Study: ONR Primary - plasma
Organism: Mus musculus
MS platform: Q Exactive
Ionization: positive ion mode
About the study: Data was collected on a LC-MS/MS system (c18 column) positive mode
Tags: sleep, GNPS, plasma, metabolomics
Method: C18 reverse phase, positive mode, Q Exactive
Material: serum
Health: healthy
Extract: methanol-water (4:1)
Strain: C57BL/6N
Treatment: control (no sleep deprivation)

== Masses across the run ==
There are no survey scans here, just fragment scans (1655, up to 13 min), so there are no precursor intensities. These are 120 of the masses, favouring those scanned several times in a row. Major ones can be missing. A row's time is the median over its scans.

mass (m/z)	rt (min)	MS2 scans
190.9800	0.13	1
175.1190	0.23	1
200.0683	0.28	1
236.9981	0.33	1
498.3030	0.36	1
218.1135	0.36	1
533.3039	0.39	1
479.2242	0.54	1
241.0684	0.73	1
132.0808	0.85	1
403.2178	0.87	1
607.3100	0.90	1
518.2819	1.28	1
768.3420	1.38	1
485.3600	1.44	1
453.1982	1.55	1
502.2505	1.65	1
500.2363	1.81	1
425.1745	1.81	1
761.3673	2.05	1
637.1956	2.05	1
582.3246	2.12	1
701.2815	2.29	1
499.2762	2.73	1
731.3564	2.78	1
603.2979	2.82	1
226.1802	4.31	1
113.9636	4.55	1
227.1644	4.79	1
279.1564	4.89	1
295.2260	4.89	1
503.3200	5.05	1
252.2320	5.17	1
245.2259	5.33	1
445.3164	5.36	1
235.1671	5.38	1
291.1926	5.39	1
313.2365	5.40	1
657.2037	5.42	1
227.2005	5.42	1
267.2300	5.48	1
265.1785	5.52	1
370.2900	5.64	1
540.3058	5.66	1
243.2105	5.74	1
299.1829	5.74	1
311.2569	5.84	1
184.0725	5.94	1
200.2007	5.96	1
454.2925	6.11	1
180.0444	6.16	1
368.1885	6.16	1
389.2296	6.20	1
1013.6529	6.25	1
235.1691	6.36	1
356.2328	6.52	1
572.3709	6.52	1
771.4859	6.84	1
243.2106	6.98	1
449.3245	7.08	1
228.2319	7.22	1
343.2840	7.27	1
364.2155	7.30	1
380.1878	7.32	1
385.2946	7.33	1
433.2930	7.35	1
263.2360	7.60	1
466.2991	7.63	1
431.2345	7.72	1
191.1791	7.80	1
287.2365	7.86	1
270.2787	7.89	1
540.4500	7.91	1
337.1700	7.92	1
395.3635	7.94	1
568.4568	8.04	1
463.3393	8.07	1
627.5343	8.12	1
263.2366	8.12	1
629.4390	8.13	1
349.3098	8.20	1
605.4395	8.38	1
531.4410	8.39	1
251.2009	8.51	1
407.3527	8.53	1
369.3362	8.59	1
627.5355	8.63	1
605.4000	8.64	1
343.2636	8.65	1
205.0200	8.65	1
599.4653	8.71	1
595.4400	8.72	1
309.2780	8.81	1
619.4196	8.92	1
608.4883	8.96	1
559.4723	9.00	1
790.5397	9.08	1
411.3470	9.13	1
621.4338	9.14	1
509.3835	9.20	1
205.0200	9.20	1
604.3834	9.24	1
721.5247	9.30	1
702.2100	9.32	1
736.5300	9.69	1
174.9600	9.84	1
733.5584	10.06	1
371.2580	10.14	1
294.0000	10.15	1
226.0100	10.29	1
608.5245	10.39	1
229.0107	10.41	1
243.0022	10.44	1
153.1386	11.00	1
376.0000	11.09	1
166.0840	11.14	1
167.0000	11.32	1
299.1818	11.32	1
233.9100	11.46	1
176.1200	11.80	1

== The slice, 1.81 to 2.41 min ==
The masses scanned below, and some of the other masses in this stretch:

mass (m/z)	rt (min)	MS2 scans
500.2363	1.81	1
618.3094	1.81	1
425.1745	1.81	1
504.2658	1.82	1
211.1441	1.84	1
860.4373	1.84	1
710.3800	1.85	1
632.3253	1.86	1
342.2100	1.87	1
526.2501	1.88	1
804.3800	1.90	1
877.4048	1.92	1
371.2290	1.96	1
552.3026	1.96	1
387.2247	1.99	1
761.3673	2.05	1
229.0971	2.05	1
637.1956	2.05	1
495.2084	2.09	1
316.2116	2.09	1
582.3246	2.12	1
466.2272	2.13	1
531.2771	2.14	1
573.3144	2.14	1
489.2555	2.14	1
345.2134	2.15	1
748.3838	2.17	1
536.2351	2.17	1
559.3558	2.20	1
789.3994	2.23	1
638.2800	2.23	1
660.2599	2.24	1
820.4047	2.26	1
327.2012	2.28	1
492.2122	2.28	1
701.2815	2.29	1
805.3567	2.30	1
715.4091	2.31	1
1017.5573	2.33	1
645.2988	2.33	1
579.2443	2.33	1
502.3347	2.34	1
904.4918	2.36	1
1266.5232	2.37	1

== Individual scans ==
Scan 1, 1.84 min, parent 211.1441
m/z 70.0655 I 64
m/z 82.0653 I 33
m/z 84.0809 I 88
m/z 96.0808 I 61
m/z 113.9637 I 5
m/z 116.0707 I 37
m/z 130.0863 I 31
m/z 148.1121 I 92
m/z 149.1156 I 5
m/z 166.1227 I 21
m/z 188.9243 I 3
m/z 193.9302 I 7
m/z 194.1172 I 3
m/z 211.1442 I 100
The ion is C11H19N2O2+.
Peak assignments:
- 70.0655 = C4H8N+
- 82.0653 = C5H8N+
- 84.0809 = C5H10N+
- 96.0808 = C6H10N+
- 116.0707 = C5H10NO2+
- 130.0863 = C6H12NO2+
- 148.1121 = C10H14N+
- 166.1227 = C10H16NO+
- 211.1442 = C11H19N2O2+ precursor

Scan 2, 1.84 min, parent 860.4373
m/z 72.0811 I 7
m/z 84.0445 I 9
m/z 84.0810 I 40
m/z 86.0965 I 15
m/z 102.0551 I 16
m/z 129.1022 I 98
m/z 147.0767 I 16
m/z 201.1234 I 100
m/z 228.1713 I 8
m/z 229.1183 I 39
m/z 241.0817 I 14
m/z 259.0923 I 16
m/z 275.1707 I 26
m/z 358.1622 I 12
Fragments with one fitting formula: 147.0767 C5H11N2O3+, 129.1022 C6H13N2O+, 102.0551 C4H8NO2+, 86.0965 C5H12N+, 84.0810 C5H10N+, 84.0445 C4H6NO+, 72.0811 C4H10N+. Commonly read as 84.0810 (lysine or pipecolate immonium), though other structures fit.

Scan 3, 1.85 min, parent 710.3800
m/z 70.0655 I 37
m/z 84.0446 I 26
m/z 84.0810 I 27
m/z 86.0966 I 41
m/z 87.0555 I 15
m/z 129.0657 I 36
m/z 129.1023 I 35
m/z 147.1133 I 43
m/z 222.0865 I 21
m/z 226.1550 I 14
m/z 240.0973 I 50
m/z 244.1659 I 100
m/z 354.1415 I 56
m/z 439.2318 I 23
Fragments with one fitting formula: 147.1133 C6H15N2O2+, 129.1023 C6H13N2O+, 129.0657 C5H9N2O2+, 87.0555 C3H7N2O+, 86.0966 C5H12N+, 84.0810 C5H10N+, 84.0446 C4H6NO+, 70.0655 C4H8N+. Commonly read as 86.0966 (leucine or isoleucine immonium), 84.0810 (lysine or pipecolate immonium), 84.0446 (glutamate or glutamine fragment), though other structures fit.

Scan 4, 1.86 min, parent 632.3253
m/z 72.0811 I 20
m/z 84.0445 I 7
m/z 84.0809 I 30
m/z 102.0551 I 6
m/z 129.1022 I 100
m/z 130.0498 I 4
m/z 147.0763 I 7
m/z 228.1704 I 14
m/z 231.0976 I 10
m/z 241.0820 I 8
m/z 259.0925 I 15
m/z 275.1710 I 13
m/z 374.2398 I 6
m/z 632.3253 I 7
Candidate ion formulas, none certain: C26H46N7O11+ 0.14. Fragments with one fitting formula: 147.0763 C5H11N2O3+, 129.1022 C6H13N2O+, 102.0551 C4H8NO2+, 84.0809 C5H10N+, 84.0445 C4H6NO+, 72.0811 C4H10N+. Commonly read as 84.0809 (lysine or pipecolate immonium), though other structures fit.

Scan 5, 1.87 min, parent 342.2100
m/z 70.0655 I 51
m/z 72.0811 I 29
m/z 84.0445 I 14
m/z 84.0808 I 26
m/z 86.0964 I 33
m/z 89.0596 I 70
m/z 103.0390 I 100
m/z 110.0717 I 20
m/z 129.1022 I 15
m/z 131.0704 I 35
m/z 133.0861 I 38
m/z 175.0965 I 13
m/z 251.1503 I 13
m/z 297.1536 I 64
The ion is C14H32NO8+.
Peak assignments:
- 89.0596 = C4H9O2+
- 103.0390 = C4H7O3+
- 131.0704 = C6H11O3+
- 133.0861 = C6H13O3+
- 175.0965 = C8H15O4+
- 297.1536 = C12H25O8+

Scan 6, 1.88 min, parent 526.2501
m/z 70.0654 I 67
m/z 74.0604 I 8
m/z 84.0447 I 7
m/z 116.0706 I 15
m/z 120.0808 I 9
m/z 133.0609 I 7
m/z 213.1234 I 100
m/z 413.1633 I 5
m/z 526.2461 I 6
Ion C23H36N5O9+, likely [M+H]+ of C23H35N5O9; structure open.
Peak assignments:
- 70.0654 = C4H8N+
- 74.0604 = C3H8NO+
- 84.0447 = C4H6NO+
- 116.0706 = C5H10NO2+
- 120.0808 = C8H10N+
- 133.0609 = C4H9N2O3+
- 213.1234 = C10H17N2O3+
- 526.2461 = C23H36N5O9+ precursor

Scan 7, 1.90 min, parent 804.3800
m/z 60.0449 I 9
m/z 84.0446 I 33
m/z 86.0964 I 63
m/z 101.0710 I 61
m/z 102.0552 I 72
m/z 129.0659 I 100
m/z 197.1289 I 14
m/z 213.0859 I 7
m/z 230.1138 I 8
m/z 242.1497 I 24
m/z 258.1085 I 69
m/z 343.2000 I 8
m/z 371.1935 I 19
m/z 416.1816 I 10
Fragments with one fitting formula: 129.0659 C5H9N2O2+, 102.0552 C4H8NO2+, 101.0710 C4H9N2O+, 86.0964 C5H12N+, 84.0446 C4H6NO+, 60.0449 C2H6NO+. Commonly read as 86.0964 (leucine or isoleucine immonium), 84.0446 (glutamate or glutamine fragment), though other structures fit.

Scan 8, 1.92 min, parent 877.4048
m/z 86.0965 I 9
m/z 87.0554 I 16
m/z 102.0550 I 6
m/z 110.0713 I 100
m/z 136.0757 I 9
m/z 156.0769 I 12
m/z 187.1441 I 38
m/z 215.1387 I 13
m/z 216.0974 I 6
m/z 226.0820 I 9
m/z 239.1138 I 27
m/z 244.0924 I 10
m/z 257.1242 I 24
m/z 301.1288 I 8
Fragments with one fitting formula: 156.0769 C6H10N3O2+, 136.0757 C8H10NO+, 110.0713 C5H8N3+, 102.0550 C4H8NO2+, 87.0554 C3H7N2O+, 86.0965 C5H12N+. Commonly read as 110.0713 (histidine immonium), though other structures fit.

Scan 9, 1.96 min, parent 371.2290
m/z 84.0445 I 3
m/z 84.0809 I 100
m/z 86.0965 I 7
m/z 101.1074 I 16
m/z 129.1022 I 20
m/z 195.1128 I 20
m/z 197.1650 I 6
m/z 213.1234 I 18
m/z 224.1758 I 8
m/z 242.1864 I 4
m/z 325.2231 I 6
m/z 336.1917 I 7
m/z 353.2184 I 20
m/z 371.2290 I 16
Ion C17H31N4O5+, likely [M+H]+ of C17H30N4O5; structure open.
Peak assignments:
- 84.0809 = C5H10N+
- 86.0965 = C5H12N+
- 101.1074 = C5H13N2+
- 129.1022 = C6H13N2O+
- 195.1128 = C10H15N2O2+
- 197.1650 = C11H21N2O+
- 213.1234 = C10H17N2O3+
- 224.1758 = C12H22N3O+
- 242.1864 = C12H24N3O2+
- 325.2231 = C16H29N4O3+
- 336.1917 = C17H26N3O4+
- 353.2184 = C17H29N4O4+
- 371.2290 = C17H31N4O5+ precursor
Candidates for C17H30N4O5 [M+H]+, with the chance of each:
- CC(C)CC1NC(=O)C(CCC(=O)O)NC(=O)C(CCCCN)NC1=O (in silico) 7%
- CC(C)CC1NC(=O)C(CCCCN)NC(=O)C(CCC(=O)O)NC1=O (in silico) 6%
- none of these 87%

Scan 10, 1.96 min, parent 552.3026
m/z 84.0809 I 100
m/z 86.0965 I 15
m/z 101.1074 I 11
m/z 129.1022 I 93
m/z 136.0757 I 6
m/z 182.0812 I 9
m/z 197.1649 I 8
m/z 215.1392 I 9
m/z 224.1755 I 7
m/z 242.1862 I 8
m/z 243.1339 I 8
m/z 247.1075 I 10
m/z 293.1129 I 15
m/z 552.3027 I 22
Ion C26H42N5O8+, likely [M+H]+ of C26H41N5O8; structure open.
Peak assignments:
- 84.0809 = C5H10N+
- 86.0965 = C5H12N+
- 101.1074 = C5H13N2+
- 129.1022 = C6H13N2O+
- 136.0757 = C8H10NO+
- 182.0812 = C9H12NO3+
- 197.1649 = C11H21N2O+
- 215.1392 = C10H19N2O3+
- 224.1755 = C12H22N3O+
- 242.1862 = C12H24N3O2+
- 243.1339 = C11H19N2O4+
- 247.1075 = C13H15N2O3+
- 293.1129 = C14H17N2O5+
- 552.3027 = C26H42N5O8+ precursor
Candidates for C26H41N5O8 [M+H]+, with the chance of each:
- CC(C)CC(NC(=O)C(N)CCCCN)C(=O)NC(CCC(=O)O)C(=O)NC(Cc1ccc(O)cc1)C(=O)O (in silico) 19%
- CCC(C)C(NC(=O)C(N)CCCCN)C(=O)NC(CCC(=O)O)C(=O)NC(Cc1ccc(O)cc1)C(=O)O (in silico) 3%
- none of these 78%

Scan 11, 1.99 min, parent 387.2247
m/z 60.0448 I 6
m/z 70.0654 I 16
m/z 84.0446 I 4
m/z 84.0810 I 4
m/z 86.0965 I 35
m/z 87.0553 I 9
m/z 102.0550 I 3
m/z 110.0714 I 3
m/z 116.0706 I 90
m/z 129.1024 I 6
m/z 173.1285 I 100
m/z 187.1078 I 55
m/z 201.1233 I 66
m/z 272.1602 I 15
Ion C17H31N4O6+, likely [M+H]+ of C17H30N4O6; structure open.
Peak assignments:
- 60.0448 = C2H6NO+
- 70.0654 = C4H8N+
- 86.0965 = C5H12N+
- 87.0553 = C3H7N2O+
- 116.0706 = C5H10NO2+
- 129.1024 = C6H13N2O+
- 173.1285 = C8H17N2O2+
- 187.1078 = C8H15N2O3+
- 201.1233 = C9H17N2O3+
- 272.1602 = C12H22N3O4+
Candidates for C17H30N4O6 [M+H]+, with the chance of each:
- CC(C)CC(NC(=O)C(N)CO)C(=O)NC(C)C(=O)N1CCCC1C(=O)O (in silico) 7%
- CCC(C)C(NC(=O)C(N)CO)C(=O)NC(C)C(=O)N1CCCC1C(=O)O (in silico) 5%
- none of these 88%

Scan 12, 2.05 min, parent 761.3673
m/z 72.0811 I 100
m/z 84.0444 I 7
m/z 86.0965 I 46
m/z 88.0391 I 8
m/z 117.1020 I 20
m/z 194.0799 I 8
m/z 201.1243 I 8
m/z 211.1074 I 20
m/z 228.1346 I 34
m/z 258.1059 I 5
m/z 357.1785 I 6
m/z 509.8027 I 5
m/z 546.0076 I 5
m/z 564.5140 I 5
Fragments with one fitting formula: 117.1020 C5H13N2O+, 88.0391 C3H6NO2+, 86.0965 C5H12N+, 84.0444 C4H6NO+, 72.0811 C4H10N+. Commonly read as 86.0965 (leucine or isoleucine immonium), though other structures fit.

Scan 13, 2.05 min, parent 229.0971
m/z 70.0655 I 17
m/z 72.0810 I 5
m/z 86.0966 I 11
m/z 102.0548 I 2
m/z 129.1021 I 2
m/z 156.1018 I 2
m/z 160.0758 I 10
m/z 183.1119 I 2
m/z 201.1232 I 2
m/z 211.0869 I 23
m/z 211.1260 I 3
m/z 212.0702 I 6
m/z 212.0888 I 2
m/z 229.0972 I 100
The ion is C13H13N2O2+.
Peak assignments:
- 70.0655 = C4H8N+
- 102.0548 = C4H8NO2+
- 160.0758 = C10H10NO+
- 211.0869 = C13H11N2O+
- 212.0702 = C13H10NO2+
- 229.0972 = C13H13N2O2+ precursor

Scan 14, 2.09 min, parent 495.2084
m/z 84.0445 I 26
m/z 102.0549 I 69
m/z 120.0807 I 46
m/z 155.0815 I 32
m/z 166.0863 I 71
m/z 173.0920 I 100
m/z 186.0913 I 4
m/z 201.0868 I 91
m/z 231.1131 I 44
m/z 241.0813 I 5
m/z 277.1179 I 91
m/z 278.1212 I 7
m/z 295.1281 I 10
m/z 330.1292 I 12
Ion C22H31N4O9+, likely [M+H]+ of C22H30N4O9; structure open.
Peak assignments:
- 84.0445 = C4H6NO+
- 102.0549 = C4H8NO2+
- 120.0807 = C8H10N+
- 155.0815 = C7H11N2O2+
- 166.0863 = C9H12NO2+
- 173.0920 = C7H13N2O3+
- 201.0868 = C8H13N2O4+
- 231.1131 = C13H15N2O2+
- 241.0813 = C10H13N2O5+
- 277.1179 = C14H17N2O4+
- 295.1281 = C14H19N2O5+
- 330.1292 = C13H20N3O7+
Candidates for C22H30N4O9 [M+H]+, with the chance of each:
- CC(N)C(=O)NC(CCC(=O)O)C(=O)NC(CCC(=O)O)C(=O)NC(Cc1ccccc1)C(=O)O (in silico) 10%
- none of these 90%

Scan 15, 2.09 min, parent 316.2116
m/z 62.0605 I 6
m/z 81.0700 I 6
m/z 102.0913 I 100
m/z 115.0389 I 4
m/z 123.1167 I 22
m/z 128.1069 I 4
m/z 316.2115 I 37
Ion C16H30NO5+, likely [M+H]+ of C16H29NO5; structure open.
Peak assignments:
- 62.0605 = C2H8NO+
- 81.0700 = C6H9+
- 102.0913 = C5H12NO+
- 115.0389 = C5H7O3+
- 123.1167 = C9H15+
- 316.2115 = C16H30NO5+ precursor
Candidates for C16H29NO5 [M+H]+, with the chance of each:
- COC(=O)CCC(=O)OCCN1C(C)(C)CC(O)CC1(C)C 11%
- CC1(C)CC(OC(=O)CCCC(=O)O)CC(C)(C)N1CCO (in silico) 3%
- COC(=O)CCC(=O)OC1CC(C)(C)N(CCO)C(C)(C)C1 (in silico) 3%
- none of these 83%

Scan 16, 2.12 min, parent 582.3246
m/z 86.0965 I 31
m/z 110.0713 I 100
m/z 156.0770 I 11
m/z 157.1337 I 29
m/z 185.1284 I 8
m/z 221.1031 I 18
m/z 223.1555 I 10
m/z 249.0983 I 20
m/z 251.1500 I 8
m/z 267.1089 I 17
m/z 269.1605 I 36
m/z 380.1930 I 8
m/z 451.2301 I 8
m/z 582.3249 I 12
Ion C26H44N7O8+, likely [M+H]+ of C26H43N7O8; structure open.
Peak assignments:
- 86.0965 = C5H12N+
- 110.0713 = C5H8N3+
- 156.0770 = C6H10N3O2+
- 157.1337 = C8H17N2O+
- 185.1284 = C9H17N2O2+
- 221.1031 = C10H13N4O2+
- 223.1555 = C11H19N4O+
- 249.0983 = C11H13N4O3+
- 267.1089 = C11H15N4O4+
- 380.1930 = C17H26N5O5+
- 451.2301 = C20H31N6O6+
- 582.3249 = C26H44N7O8+ precursor

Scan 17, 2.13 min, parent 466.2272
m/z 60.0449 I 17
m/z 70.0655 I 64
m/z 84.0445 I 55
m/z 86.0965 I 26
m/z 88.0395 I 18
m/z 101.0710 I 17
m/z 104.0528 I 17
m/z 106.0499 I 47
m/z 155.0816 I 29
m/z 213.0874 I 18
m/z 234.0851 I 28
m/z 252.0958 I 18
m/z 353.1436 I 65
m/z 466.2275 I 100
Fragments with one fitting formula: 155.0816 C7H11N2O2+, 106.0499 C3H8NO3+, 101.0710 C4H9N2O+, 88.0395 C3H6NO2+, 86.0965 C5H12N+, 84.0445 C4H6NO+, 70.0655 C4H8N+, 60.0449 C2H6NO+. Commonly read as 86.0965 (leucine or isoleucine immonium), 84.0445 (glutamate or glutamine fragment), 70.0655 (proline immonium), though other structures fit.

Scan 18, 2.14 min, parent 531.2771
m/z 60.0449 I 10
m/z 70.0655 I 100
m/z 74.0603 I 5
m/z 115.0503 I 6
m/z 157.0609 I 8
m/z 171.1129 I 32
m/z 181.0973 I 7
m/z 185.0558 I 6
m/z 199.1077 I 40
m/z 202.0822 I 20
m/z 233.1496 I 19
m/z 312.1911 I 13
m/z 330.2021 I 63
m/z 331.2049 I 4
Ion C22H39N6O9+, likely [M+H]+ of C22H38N6O9; structure open. Likely class: Polypeptides.
Peak assignments:
- 60.0449 = C2H6NO+
- 70.0655 = C4H8N+
- 74.0603 = C3H8NO+
- 115.0503 = C4H7N2O2+
- 157.0609 = C6H9N2O3+
- 171.1129 = C8H15N2O2+
- 181.0973 = C9H13N2O2+
- 185.0558 = C7H9N2O4+
- 199.1077 = C9H15N2O3+
- 202.0822 = C7H12N3O4+
- 233.1496 = C10H21N2O4+
- 312.1911 = C15H26N3O4+
- 330.2021 = C15H28N3O5+

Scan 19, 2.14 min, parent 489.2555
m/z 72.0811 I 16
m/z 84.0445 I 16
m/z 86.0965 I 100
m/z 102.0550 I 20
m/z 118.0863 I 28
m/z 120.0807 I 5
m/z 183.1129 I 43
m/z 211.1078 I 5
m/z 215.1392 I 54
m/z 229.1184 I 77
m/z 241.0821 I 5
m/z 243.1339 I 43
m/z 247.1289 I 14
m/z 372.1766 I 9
Ion C21H37N4O9+, likely [M+H]+ of C21H36N4O9; structure open.
Peak assignments:
- 72.0811 = C4H10N+
- 84.0445 = C4H6NO+
- 86.0965 = C5H12N+
- 102.0550 = C4H8NO2+
- 118.0863 = C5H12NO2+
- 120.0807 = C8H10N+
- 183.1129 = C9H15N2O2+
- 211.1078 = C10H15N2O3+
- 215.1392 = C10H19N2O3+
- 229.1184 = C10H17N2O4+
- 241.0821 = C10H13N2O5+
- 243.1339 = C11H19N2O4+
- 247.1289 = C10H19N2O5+
- 372.1766 = C16H26N3O7+

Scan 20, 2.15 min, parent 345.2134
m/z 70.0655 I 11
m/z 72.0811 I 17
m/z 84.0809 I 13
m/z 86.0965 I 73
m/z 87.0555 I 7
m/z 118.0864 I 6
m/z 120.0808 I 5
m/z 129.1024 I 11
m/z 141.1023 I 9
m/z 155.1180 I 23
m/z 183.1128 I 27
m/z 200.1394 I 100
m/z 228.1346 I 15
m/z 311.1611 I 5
Tentatively Asn-Ile-Val, CCC(C)C(NC(=O)C(N)CC(N)=O)C(=O)NC(C(=O)O)C(C)C or a related isomer (C15H28N4O5, [M+H]+).
Peak assignments:
- 70.0655 = C4H8N+
- 72.0811 = C4H10N+
- 84.0809 = C5H10N+
- 86.0965 = C5H12N+
- 87.0555 = C3H7N2O+
- 118.0864 = C5H12NO2+
- 120.0808 = C8H10N+
- 129.1024 = C6H13N2O+
- 141.1023 = C7H13N2O+
- 155.1180 = C8H15N2O+
- 183.1128 = C9H15N2O2+
- 200.1394 = C9H18N3O2+
- 228.1346 = C10H18N3O3+
Candidates for C15H28N4O5 [M+H]+, with the chance of each:
- Asn-Ile-Val, CCC(C)C(NC(=O)C(N)CC(N)=O)C(=O)NC(C(=O)O)C(C)C 29%
- Asn-Leu-Val, CC(C)CC(NC(=O)C(N)CC(N)=O)C(=O)NC(C(=O)O)C(C)C 7%
- none of these 64%

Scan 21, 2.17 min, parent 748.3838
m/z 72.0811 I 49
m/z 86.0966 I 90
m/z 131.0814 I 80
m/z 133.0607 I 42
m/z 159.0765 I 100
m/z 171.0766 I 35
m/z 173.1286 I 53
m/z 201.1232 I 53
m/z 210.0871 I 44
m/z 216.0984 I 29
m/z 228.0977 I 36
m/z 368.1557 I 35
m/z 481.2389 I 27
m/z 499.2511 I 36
Fragments with one fitting formula: 173.1286 C8H17N2O2+, 171.0766 C7H11N2O3+, 159.0765 C6H11N2O3+, 131.0814 C5H11N2O2+, 86.0966 C5H12N+, 72.0811 C4H10N+. Commonly read as 86.0966 (leucine or isoleucine immonium), though other structures fit.

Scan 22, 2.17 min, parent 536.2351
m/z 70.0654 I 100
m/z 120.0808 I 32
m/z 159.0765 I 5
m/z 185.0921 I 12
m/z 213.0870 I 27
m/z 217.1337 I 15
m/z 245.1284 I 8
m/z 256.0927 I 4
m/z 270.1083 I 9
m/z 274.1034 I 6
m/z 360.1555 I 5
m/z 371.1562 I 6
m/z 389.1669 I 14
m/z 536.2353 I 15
Ion C24H34N5O9+, likely [M+H]+ of C24H33N5O9; structure open.
Peak assignments:
- 70.0654 = C4H8N+
- 120.0808 = C8H10N+
- 159.0765 = C6H11N2O3+
- 185.0921 = C8H13N2O3+
- 213.0870 = C9H13N2O4+
- 217.1337 = C13H17N2O+
- 245.1284 = C14H17N2O2+
- 256.0927 = C10H14N3O5+
- 270.1083 = C11H16N3O5+
- 274.1034 = C10H16N3O6+
- 360.1555 = C18H22N3O5+
- 371.1562 = C15H23N4O7+
- 389.1669 = C15H25N4O8+
- 536.2353 = C24H34N5O9+ precursor
Candidates for C24H33N5O9 [M+H]+, with the chance of each:
- CC(O)C(NC(=O)CNC(=O)C(CC(=O)O)NC(=O)C1CCCN1C(=O)C(N)Cc1ccccc1)C(=O)O (in silico) 17%
- none of these 83%

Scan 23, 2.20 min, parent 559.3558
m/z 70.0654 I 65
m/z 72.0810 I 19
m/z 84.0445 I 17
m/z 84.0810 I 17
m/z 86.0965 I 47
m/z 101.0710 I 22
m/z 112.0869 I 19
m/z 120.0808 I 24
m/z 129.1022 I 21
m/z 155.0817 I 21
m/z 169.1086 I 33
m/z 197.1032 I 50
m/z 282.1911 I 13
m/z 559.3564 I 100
Ion C24H47N8O7+, likely [M+H]+ of C24H46N8O7; structure open.
Peak assignments:
- 70.0654 = C4H8N+
- 72.0810 = C4H10N+
- 84.0445 = C4H6NO+
- 84.0810 = C5H10N+
- 86.0965 = C5H12N+
- 101.0710 = C4H9N2O+
- 112.0869 = C5H10N3+
- 120.0808 = C8H10N+
- 129.1022 = C6H13N2O+
- 155.0817 = C7H11N2O2+
- 169.1086 = C7H13N4O+
- 197.1032 = C8H13N4O2+
- 282.1911 = C12H28NO6+
- 559.3564 = C24H47N8O7+ precursor
Candidates for C24H46N8O7 [M+H]+, with the chance of each:
- CC(C)CC(NC(=O)CNC(=O)C(N)CCCNC(=N)N)C(=O)NC(CC(C)C)C(=O)NC(C(=O)O)C(C)O (in silico) 6%
- CCC(C)C(NC(=O)CNC(=O)C(N)CCCNC(=N)N)C(=O)NC(C(=O)NC(C(=O)O)C(C)O)C(C)CC (in silico) 4%
- none of these 90%

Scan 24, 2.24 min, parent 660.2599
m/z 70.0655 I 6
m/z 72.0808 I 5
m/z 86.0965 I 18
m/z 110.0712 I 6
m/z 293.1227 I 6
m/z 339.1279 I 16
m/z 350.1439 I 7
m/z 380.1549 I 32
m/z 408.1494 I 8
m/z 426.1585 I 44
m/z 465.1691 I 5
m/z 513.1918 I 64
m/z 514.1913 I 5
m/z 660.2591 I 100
Ion C27H39N7NaO11+, likely [M+Na]+ of C27H39N7O11; structure open. This ion alone may not settle the call.
Peak assignments:
- 70.0655 = C4H8N+
- 72.0808 = C4H10N+
- 86.0965 = C5H12N+
- 110.0712 = C5H8N3+
- 465.1691 = C17H26N6NaO8+
- 513.1918 = C18H30N6NaO10+
- 660.2591 = C27H39N7NaO11+ precursor

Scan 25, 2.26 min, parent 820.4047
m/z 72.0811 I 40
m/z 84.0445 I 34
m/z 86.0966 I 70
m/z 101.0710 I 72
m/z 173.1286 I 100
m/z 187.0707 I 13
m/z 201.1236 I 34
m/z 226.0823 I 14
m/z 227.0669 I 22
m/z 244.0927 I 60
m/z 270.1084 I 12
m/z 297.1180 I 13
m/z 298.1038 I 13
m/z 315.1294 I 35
Fragments with one fitting formula: 173.1286 C8H17N2O2+, 101.0710 C4H9N2O+, 86.0966 C5H12N+, 84.0445 C4H6NO+, 72.0811 C4H10N+. Commonly read as 86.0966 (leucine or isoleucine immonium), 84.0445 (glutamate or glutamine fragment), though other structures fit.

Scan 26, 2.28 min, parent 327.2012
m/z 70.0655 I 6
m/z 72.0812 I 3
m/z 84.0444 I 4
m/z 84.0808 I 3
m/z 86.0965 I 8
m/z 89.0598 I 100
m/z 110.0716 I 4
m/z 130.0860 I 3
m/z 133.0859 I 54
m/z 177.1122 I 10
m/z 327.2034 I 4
Best structure, with high confidence: heptaethylene glycol, OCCOCCOCCOCCOCCOCCOCCO (C14H30O8, [M+H]+).
Peak assignments:
- 89.0598 = C4H9O2+ (*CCOCCO)
- 133.0859 = C6H13O3+ (*CCOCCOCCO)
- 177.1122 = C8H17O4+ (*CCOCCOCCOCCO)
- 327.2034 = C14H31O8+ precursor
Candidates for C14H30O8 [M+H]+, with the chance of each:
- heptaethylene glycol, OCCOCCOCCOCCOCCOCCOCCO 92%
- none of these 8%

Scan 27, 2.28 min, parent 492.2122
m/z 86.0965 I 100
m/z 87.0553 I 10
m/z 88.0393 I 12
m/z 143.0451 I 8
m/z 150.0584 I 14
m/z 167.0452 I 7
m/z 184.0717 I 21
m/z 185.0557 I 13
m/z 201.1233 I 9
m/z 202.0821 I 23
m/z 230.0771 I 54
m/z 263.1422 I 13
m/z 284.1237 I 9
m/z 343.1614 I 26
Ion C19H34N5O8S+, likely [M+H]+ of C19H33N5O8S; structure open. Likely class: Polypeptides.
Peak assignments:
- 86.0965 = C5H12N+
- 87.0553 = C3H7N2O+
- 88.0393 = C3H6NO2+
- 143.0451 = C5H7N2O3+
- 150.0584 = C5H12NO2S+
- 167.0452 = C7H7N2O3+
- 184.0717 = C7H10N3O3+
- 185.0557 = C7H9N2O4+
- 201.1233 = C9H17N2O3+
- 202.0821 = C7H12N3O4+
- 230.0771 = C8H12N3O5+
- 284.1237 = C12H18N3O5+
- 343.1614 = C14H23N4O6+
Candidates for C19H33N5O8S [M+H]+, with the chance of each:
- CSCCC(NC(=O)C(CC(C)C)NC(=O)C(CC(=O)O)NC(=O)C(N)CC(N)=O)C(=O)O (in silico) 13%
- CCC(C)C(NC(=O)C(CC(=O)O)NC(=O)C(N)CC(N)=O)C(=O)NC(CCSC)C(=O)O (in silico) 7%
- none of these 80%

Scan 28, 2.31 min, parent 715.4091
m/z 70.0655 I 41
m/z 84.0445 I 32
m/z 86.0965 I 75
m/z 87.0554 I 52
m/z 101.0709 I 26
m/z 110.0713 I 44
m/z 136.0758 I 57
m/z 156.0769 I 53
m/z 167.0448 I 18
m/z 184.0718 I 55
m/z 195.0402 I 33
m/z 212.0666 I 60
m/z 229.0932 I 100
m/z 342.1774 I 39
Fragments with one fitting formula: 156.0769 C6H10N3O2+, 136.0758 C8H10NO+, 110.0713 C5H8N3+, 101.0709 C4H9N2O+, 87.0554 C3H7N2O+, 86.0965 C5H12N+, 84.0445 C4H6NO+, 70.0655 C4H8N+. Commonly read as 136.0758 (tyrosine immonium), 110.0713 (histidine immonium), 84.0445 (glutamate or glutamine fragment), though other structures fit.

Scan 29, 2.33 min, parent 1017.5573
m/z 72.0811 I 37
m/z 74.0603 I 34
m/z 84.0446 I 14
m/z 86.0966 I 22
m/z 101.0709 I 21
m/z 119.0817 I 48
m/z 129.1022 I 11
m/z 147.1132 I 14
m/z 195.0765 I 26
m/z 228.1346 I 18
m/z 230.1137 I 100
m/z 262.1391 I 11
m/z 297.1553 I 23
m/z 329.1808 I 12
Fragments with one fitting formula: 147.1132 C6H15N2O2+, 129.1022 C6H13N2O+, 119.0817 C4H11N2O2+, 101.0709 C4H9N2O+, 86.0966 C5H12N+, 84.0446 C4H6NO+, 74.0603 C3H8NO+, 72.0811 C4H10N+. Commonly read as 86.0966 (leucine or isoleucine immonium), though other structures fit.

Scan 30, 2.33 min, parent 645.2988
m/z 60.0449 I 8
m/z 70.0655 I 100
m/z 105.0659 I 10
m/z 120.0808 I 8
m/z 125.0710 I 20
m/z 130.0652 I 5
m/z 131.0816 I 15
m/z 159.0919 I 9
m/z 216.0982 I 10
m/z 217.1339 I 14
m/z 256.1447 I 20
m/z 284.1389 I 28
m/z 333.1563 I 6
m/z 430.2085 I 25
Fragments with one fitting formula: 159.0919 C10H11N2+, 131.0816 C5H11N2O2+, 125.0710 C6H9N2O+, 120.0808 C8H10N+, 105.0659 C3H9N2O2+, 70.0655 C4H8N+, 60.0449 C2H6NO+. Commonly read as 70.0655 (proline immonium), though other structures fit.

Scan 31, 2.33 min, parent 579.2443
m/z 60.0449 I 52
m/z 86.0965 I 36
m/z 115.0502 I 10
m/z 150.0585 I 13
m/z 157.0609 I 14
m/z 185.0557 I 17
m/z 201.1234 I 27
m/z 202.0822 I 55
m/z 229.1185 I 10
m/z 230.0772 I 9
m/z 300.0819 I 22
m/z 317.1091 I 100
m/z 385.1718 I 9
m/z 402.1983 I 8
Ion C22H39N6O10S+, likely [M+H]+ of C22H38N6O10S; structure open.
Peak assignments:
- 60.0449 = C2H6NO+
- 86.0965 = C5H12N+
- 115.0502 = C4H7N2O2+
- 150.0585 = C5H12NO2S+
- 157.0609 = C6H9N2O3+
- 185.0557 = C7H9N2O4+
- 201.1234 = C9H17N2O3+
- 202.0822 = C7H12N3O4+
- 229.1185 = C10H17N2O4+
- 230.0772 = C8H12N3O5+
- 300.0819 = C11H14N3O7+
- 317.1091 = C11H17N4O7+
- 385.1718 = C16H25N4O7+
- 402.1983 = C16H28N5O7+

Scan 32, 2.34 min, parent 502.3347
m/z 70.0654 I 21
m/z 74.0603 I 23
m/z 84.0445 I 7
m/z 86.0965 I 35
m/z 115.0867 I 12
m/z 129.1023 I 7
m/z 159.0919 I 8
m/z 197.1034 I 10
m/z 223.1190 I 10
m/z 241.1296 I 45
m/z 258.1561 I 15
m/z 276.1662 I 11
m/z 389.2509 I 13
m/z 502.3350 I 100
Fragments with one fitting formula: 159.0919 C10H11N2+, 129.1023 C6H13N2O+, 115.0867 C5H11N2O+, 86.0965 C5H12N+, 84.0445 C4H6NO+, 74.0603 C3H8NO+, 70.0654 C4H8N+. Commonly read as 159.0919 (tryptophan immonium), 86.0965 (leucine or isoleucine immonium), 84.0445 (glutamate or glutamine fragment), though other structures fit.

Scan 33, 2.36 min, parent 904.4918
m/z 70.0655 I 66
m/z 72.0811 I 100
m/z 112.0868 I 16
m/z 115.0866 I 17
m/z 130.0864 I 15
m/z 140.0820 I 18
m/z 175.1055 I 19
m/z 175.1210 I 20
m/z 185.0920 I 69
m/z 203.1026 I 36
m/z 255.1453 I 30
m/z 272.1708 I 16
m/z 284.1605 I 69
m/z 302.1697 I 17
Fragments with one fitting formula: 140.0820 C6H10N3O+, 130.0864 C6H12NO2+, 115.0866 C5H11N2O+, 112.0868 C5H10N3+, 72.0811 C4H10N+, 70.0655 C4H8N+. Commonly read as 70.0655 (proline immonium), though other structures fit.

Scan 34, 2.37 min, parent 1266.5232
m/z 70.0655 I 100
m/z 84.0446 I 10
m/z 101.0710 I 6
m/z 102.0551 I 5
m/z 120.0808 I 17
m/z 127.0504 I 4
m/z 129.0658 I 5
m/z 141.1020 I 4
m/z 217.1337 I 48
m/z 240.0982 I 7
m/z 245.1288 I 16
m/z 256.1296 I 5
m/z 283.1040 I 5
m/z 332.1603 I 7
Fragments with one fitting formula: 120.0808 C8H10N+, 102.0551 C4H8NO2+, 101.0710 C4H9N2O+, 84.0446 C4H6NO+, 70.0655 C4H8N+. Commonly read as 120.0808 (phenylalanine immonium), 70.0655 (proline immonium), though other structures fit.

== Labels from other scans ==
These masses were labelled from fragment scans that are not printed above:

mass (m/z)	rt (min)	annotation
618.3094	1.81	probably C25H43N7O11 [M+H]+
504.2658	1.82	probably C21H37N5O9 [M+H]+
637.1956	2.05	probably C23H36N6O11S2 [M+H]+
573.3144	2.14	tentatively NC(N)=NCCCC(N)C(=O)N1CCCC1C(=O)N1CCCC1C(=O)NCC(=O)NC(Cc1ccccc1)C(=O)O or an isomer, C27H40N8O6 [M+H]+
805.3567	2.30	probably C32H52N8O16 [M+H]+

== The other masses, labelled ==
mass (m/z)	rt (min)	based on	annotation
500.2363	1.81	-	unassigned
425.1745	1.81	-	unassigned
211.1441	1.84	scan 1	C11H19N2O2+
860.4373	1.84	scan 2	unassigned
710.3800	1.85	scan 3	unassigned
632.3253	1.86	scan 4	unassigned
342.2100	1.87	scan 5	C14H32NO8+
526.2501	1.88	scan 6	probably C23H35N5O9 [M+H]+
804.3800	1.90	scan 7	unassigned
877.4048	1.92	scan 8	unassigned
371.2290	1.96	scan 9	probably C17H30N4O5 [M+H]+
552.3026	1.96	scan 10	probably C26H41N5O8 [M+H]+
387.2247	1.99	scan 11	probably C17H30N4O6 [M+H]+
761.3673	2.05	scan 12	unassigned
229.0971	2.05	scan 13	C13H13N2O2+
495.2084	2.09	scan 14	probably C22H30N4O9 [M+H]+
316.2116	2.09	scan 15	probably C16H29NO5 [M+H]+
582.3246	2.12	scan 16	probably C26H43N7O8 [M+H]+
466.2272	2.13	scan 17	unassigned
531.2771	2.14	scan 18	probably C22H38N6O9 [M+H]+
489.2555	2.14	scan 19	probably C21H36N4O9 [M+H]+
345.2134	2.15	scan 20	tentatively Asn-Ile-Val or an isomer, C15H28N4O5 [M+H]+
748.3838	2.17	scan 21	unassigned
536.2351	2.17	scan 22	probably C24H33N5O9 [M+H]+
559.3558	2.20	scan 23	probably C24H46N8O7 [M+H]+
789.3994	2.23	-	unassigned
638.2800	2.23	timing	probably [M+H]+ of the molecule that gives 660.2599 (C27H39N7O11)
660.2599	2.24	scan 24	probably C27H39N7O11 [M+Na]+
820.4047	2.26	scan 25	unassigned
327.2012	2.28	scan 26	heptaethylene glycol, C14H30O8 [M+H]+, usually a lab contaminant
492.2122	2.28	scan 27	probably C19H33N5O8S [M+H]+
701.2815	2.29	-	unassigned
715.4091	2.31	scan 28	unassigned
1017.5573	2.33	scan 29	unassigned
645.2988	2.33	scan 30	unassigned
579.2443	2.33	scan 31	probably C22H38N6O10S [M+H]+
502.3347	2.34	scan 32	unassigned
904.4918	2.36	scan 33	unassigned
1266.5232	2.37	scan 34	unassigned

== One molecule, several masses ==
- At 2.24 min, 2 masses probably come from one molecule, C27H39N7O11: 660.2599 [M+Na]+ and 638.2800 [M+H]+.